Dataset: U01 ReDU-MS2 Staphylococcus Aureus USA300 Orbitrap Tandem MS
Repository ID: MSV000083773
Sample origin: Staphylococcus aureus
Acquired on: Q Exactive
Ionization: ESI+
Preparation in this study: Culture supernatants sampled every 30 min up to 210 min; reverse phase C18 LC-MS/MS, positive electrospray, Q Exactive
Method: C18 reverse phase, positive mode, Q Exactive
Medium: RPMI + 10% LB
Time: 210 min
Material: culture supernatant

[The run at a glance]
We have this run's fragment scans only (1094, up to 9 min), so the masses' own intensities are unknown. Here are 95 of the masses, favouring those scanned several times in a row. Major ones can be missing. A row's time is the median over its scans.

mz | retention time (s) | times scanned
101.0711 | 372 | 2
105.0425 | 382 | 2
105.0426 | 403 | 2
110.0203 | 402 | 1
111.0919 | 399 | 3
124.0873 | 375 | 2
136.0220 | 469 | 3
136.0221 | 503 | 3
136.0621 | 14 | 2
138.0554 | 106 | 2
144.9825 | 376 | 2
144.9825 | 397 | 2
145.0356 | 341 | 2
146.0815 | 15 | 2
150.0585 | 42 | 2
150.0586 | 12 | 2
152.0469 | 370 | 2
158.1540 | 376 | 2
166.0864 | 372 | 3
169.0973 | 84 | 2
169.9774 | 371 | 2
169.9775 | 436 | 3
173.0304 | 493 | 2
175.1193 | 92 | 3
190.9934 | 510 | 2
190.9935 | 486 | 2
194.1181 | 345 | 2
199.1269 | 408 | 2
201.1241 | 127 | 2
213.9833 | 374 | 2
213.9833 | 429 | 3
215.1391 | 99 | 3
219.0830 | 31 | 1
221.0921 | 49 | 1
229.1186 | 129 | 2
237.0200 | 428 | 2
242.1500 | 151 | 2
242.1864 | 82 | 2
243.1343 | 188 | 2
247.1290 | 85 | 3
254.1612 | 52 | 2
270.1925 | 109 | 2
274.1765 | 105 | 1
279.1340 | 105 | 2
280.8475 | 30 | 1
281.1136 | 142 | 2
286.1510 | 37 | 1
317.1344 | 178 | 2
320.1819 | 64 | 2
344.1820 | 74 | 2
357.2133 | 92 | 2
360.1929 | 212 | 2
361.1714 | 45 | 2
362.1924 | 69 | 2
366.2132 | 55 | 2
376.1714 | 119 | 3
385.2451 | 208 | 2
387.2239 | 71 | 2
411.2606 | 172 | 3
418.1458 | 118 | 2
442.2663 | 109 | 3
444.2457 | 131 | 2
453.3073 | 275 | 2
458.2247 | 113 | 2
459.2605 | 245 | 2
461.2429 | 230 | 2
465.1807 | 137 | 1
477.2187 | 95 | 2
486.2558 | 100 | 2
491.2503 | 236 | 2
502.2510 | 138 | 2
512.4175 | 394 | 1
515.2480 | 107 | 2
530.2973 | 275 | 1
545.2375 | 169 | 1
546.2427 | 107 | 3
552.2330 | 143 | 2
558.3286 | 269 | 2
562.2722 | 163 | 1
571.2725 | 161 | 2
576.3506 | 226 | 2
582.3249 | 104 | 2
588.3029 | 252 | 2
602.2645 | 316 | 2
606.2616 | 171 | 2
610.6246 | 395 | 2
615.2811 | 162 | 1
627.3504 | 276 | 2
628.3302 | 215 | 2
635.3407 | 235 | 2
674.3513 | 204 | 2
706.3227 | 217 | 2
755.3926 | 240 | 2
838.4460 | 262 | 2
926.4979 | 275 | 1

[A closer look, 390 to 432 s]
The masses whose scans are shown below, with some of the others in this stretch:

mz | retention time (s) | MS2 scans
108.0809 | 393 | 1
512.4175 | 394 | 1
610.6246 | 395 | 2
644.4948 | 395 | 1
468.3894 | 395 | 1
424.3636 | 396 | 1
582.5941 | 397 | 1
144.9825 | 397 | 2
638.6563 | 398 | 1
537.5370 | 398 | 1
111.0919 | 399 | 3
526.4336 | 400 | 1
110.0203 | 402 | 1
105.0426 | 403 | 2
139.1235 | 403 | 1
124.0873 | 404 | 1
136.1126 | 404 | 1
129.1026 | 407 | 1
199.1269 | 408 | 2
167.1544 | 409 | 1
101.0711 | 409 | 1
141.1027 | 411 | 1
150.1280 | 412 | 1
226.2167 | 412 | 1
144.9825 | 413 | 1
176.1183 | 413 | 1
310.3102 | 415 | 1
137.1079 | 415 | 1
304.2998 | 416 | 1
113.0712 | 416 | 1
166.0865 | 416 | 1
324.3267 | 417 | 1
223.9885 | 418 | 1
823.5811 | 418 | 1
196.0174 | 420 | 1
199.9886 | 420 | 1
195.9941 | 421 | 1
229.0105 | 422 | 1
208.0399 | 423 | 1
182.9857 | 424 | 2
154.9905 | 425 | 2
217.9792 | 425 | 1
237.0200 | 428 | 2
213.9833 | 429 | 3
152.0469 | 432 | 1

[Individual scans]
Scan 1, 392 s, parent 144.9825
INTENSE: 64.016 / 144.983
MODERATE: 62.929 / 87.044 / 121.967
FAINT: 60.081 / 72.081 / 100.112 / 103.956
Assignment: No confident formula. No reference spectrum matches.

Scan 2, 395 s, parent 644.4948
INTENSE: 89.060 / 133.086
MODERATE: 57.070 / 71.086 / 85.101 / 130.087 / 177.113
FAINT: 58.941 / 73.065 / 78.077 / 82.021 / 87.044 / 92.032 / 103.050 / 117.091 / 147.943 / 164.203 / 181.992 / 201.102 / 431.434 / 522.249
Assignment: Peaks explained: 133.086 C6H13O3+, 89.060 C4H9O2+, 71.086 C5H11+. [M+NH4]+ of C32H66O11; a weak lead is CCCCCCCCCCCCOCCOCCOCCOCCOCCOCCOCCOCCOCCOCCO or something close to it. (p = 0.52)

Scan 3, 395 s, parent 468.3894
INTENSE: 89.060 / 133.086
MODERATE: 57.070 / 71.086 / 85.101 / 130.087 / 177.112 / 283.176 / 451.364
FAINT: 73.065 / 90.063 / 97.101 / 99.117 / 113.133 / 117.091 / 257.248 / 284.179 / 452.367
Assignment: Mass differences fit NH3 to 451.364. Fragments: 451.364 C24H51O7+, 283.176 C12H27O7+, 257.248 C16H33O2+, 85.101 C6H13+, 71.086 C5H11+, 57.070 C4H9+. [M+NH4]+ of C24H50O7; a weak lead is Hexaethylene glycol monododecyl ether, CCCCCCCCCCCCOCCOCCOCCOCCOCCOCCO or something close to it. (p = 0.56)

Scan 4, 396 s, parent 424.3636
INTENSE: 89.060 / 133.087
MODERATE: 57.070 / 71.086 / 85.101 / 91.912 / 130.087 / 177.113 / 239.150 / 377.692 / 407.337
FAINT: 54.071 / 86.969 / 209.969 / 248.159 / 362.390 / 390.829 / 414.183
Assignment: Mass differences fit NH3 to 407.337. Fragment formulas: 407.337 C22H47O6+, 239.150 C10H23O6+, 85.101 C6H13+, 71.086 C5H11+, 57.070 C4H9+. [M+NH4]+ of C22H46O6; a weak lead is Laureth-5, CCCCCCCCCCCCOCCOCCOCCOCCOCCO or something close to it. (p = 0.66) Likely class: Organooxygen compounds.

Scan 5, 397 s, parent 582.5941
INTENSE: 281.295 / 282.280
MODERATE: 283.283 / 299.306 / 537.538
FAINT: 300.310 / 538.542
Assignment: Mass differences fit C2H7N to 537.538. Assigned product ions: 537.538 C34H69N2O2+, 299.306 C18H39N2O+, 282.280 C18H36NO+, 281.295 C18H37N2+. [M+NH4]+ of C36H72N2O2; probably N-[2-(hexadecanoylamino)ethyl]octadecanamide, CCCCCCCCCCCCCCCCCC(=O)NCCNC(=O)CCCCCCCCCCCCCCC or a near isomer. (p = 0.71)

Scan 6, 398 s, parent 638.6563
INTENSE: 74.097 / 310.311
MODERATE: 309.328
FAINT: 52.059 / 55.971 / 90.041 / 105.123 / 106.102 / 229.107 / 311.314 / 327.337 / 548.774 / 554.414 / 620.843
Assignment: Small ions: 74.097 C4H12N+. Tentative formulas, best first: C40H84N3O2+ 0.26. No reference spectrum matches.

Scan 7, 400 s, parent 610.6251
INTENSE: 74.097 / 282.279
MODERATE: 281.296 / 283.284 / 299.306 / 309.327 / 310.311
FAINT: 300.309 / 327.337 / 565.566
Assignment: Small ions: 74.097 C4H12N+. Tentative formulas, best first: C38H80N3O2+ 0.47. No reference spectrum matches.

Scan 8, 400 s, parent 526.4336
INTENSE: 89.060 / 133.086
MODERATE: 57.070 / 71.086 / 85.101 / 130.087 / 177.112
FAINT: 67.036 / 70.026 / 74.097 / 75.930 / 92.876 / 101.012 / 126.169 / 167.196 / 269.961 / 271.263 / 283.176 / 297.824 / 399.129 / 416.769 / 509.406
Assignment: [M+NH4]+ of C27H56O8; a weak lead is CCCCCCCCCCCCCOCCOCCOCCOCCOCCOCCOCCO or something close to it. (p = 0.67)

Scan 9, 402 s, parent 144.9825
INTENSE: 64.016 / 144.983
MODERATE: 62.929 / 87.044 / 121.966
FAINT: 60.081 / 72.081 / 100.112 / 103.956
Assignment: No confident formula. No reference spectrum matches.

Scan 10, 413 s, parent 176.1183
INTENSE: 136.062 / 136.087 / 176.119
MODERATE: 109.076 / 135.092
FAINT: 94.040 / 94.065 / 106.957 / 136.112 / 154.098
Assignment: Best ion formula, uncertain: C10H14N3+. A better scan would help confirm this. (p = 0.78)

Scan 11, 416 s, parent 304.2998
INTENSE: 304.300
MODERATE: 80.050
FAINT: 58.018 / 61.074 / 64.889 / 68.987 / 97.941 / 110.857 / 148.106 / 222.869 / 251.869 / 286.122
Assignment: [M]+ of C21H38N; a weak lead is Cetylpyridinium, CCCCCCCCCCCCCCCC[n+]1ccccc1 or something close to it.

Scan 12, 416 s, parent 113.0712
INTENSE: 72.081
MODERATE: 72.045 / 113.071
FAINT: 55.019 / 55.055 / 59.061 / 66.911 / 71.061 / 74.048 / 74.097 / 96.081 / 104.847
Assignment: Best ion formula, uncertain: C5H9N2O+. This spectrum alone may not be enough to confirm it. Much of the strong signal is not assigned to this ion.

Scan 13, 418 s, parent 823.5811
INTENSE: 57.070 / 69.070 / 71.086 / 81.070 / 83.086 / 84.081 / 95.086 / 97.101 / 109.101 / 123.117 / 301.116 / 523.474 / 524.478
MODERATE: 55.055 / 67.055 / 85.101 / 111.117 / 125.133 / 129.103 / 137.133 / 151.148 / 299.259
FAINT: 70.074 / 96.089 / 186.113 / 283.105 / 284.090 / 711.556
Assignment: Assigned ions: 95.086 C7H11+, 81.070 C6H9+, 69.070 C5H9+, 57.070 C4H9+. [M+H]+ of C42H83N2O11P; a weak lead is CCCCCCCCCCCCCCC(=O)OCC(COP(=O)(O)OCC(O)COC(=O)C(N)CCCCN)OC(=O)CCCCCCCCCCCCCC or something close to it. (p = 0.51).
Structure candidates for C42H83N2O11P [M+H]+, most likely first:
- 24% CCCCCCCCCCCCCCC(=O)OCC(COP(=O)(O)OCC(O)COC(=O)C(N)CCCCN)OC(=O)CCCCCCCCCCCCCC
- 6% CC(C)CCCCCCCCCCCC(=O)OCC(COP(=O)(O)OCC(O)COC(=O)C(N)CCCCN)OC(=O)CCCCCCCCCCCC(C)C (in silico)
- 70% not listed

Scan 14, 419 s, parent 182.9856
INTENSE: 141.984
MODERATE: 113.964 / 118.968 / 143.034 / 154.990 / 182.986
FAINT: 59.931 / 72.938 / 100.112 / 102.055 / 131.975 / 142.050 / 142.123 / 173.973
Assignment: Reads as inorganic or metal-containing ion. (p = 0.80)

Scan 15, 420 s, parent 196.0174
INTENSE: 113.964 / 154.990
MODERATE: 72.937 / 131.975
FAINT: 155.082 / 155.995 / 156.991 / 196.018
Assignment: Reads as inorganic or metal-containing ion. (p = 0.80)

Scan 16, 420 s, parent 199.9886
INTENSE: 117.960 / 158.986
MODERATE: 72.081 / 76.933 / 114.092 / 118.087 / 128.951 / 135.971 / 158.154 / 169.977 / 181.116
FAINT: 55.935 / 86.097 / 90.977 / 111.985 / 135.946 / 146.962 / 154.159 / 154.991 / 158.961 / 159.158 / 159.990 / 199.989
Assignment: Reads as inorganic or metal-containing ion. (p = 0.80)

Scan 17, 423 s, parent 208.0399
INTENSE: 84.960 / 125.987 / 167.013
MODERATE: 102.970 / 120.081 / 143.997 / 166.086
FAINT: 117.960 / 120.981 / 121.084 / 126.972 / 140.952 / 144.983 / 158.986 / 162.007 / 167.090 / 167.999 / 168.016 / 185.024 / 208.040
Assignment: Reads as calcium adduct ion (CaC7H10N3O2+). (p = 0.60)

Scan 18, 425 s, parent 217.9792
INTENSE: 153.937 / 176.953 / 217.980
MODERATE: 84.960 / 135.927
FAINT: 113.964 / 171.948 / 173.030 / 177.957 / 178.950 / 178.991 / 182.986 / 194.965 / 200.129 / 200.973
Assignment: Reads as inorganic or metal-containing ion. (p = 0.80)

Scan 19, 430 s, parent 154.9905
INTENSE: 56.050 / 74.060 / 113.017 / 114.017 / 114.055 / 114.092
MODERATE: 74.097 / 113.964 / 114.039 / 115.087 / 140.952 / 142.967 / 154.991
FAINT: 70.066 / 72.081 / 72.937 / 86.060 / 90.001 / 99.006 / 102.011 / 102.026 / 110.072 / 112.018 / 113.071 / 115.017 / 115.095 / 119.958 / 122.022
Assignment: No confident formula. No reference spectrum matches.

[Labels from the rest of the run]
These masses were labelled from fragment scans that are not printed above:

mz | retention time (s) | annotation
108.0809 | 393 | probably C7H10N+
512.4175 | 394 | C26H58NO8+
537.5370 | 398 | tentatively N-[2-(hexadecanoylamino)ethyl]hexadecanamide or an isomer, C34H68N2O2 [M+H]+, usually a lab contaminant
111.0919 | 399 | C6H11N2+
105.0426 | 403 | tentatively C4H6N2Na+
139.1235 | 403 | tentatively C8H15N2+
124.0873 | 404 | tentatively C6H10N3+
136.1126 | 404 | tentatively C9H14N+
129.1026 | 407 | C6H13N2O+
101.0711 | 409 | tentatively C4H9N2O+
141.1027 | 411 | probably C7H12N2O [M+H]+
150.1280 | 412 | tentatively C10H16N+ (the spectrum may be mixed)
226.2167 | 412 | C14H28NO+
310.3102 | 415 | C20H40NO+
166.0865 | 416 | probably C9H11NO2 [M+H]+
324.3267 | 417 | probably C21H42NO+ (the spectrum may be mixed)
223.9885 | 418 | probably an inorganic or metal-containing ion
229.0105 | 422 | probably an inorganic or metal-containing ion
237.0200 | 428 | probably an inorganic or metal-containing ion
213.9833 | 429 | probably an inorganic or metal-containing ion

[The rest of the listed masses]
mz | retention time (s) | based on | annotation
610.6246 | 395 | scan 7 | unlabelled
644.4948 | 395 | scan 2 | tentatively CCCCCCCCCCCCOCCOCCOCCOCCOCCOCCOCCOCCOCCOCCO or an isomer, C32H66O11 [M+NH4]+, usually a lab contaminant
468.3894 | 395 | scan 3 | tentatively Hexaethylene glycol monododecyl ether or an isomer, C24H50O7 [M+NH4]+, usually a lab contaminant
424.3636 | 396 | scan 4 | tentatively Laureth-5 or an isomer, C22H46O6 [M+NH4]+, usually a lab contaminant
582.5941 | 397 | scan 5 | likely N-[2-(hexadecanoylamino)ethyl]octadecanamide or an isomer, C36H72N2O2 [M+NH4]+, usually a lab contaminant
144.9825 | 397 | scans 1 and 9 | unlabelled
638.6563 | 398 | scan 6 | unlabelled
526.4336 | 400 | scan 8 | tentatively CCCCCCCCCCCCCOCCOCCOCCOCCOCCOCCOCCO or an isomer, C27H56O8 [M+NH4]+, usually a lab contaminant
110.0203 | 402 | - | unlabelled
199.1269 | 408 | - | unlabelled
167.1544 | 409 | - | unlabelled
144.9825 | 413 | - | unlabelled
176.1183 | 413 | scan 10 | tentatively C10H14N3+
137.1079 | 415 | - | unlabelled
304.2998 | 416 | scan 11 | tentatively Cetylpyridinium or an isomer, C21H38N [M]+, usually a lab contaminant
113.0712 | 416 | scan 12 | tentatively C5H9N2O+ (the spectrum may be mixed)
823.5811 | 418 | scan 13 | tentatively CCCCCCCCCCCCCCC(=O)OCC(COP(=O)(O)OCC(O)COC(=O)C(N)CCCCN)OC(=O)CCCCCCCCCCCCCC or an isomer, C42H83N2O11P [M+H]+
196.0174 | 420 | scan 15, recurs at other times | probably an inorganic or metal-containing ion (perhaps background, or a peak's tail)
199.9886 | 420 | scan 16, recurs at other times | probably an inorganic or metal-containing ion (perhaps background, or a peak's tail)
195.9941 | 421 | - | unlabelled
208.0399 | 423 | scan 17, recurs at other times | probably a calcium adduct ion (perhaps background, or a peak's tail)
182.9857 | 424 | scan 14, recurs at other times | probably an inorganic or metal-containing ion (perhaps background, or a peak's tail)
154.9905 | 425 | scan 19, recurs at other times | unlabelled (perhaps background, or a peak's tail)
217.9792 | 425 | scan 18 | probably an inorganic or metal-containing ion
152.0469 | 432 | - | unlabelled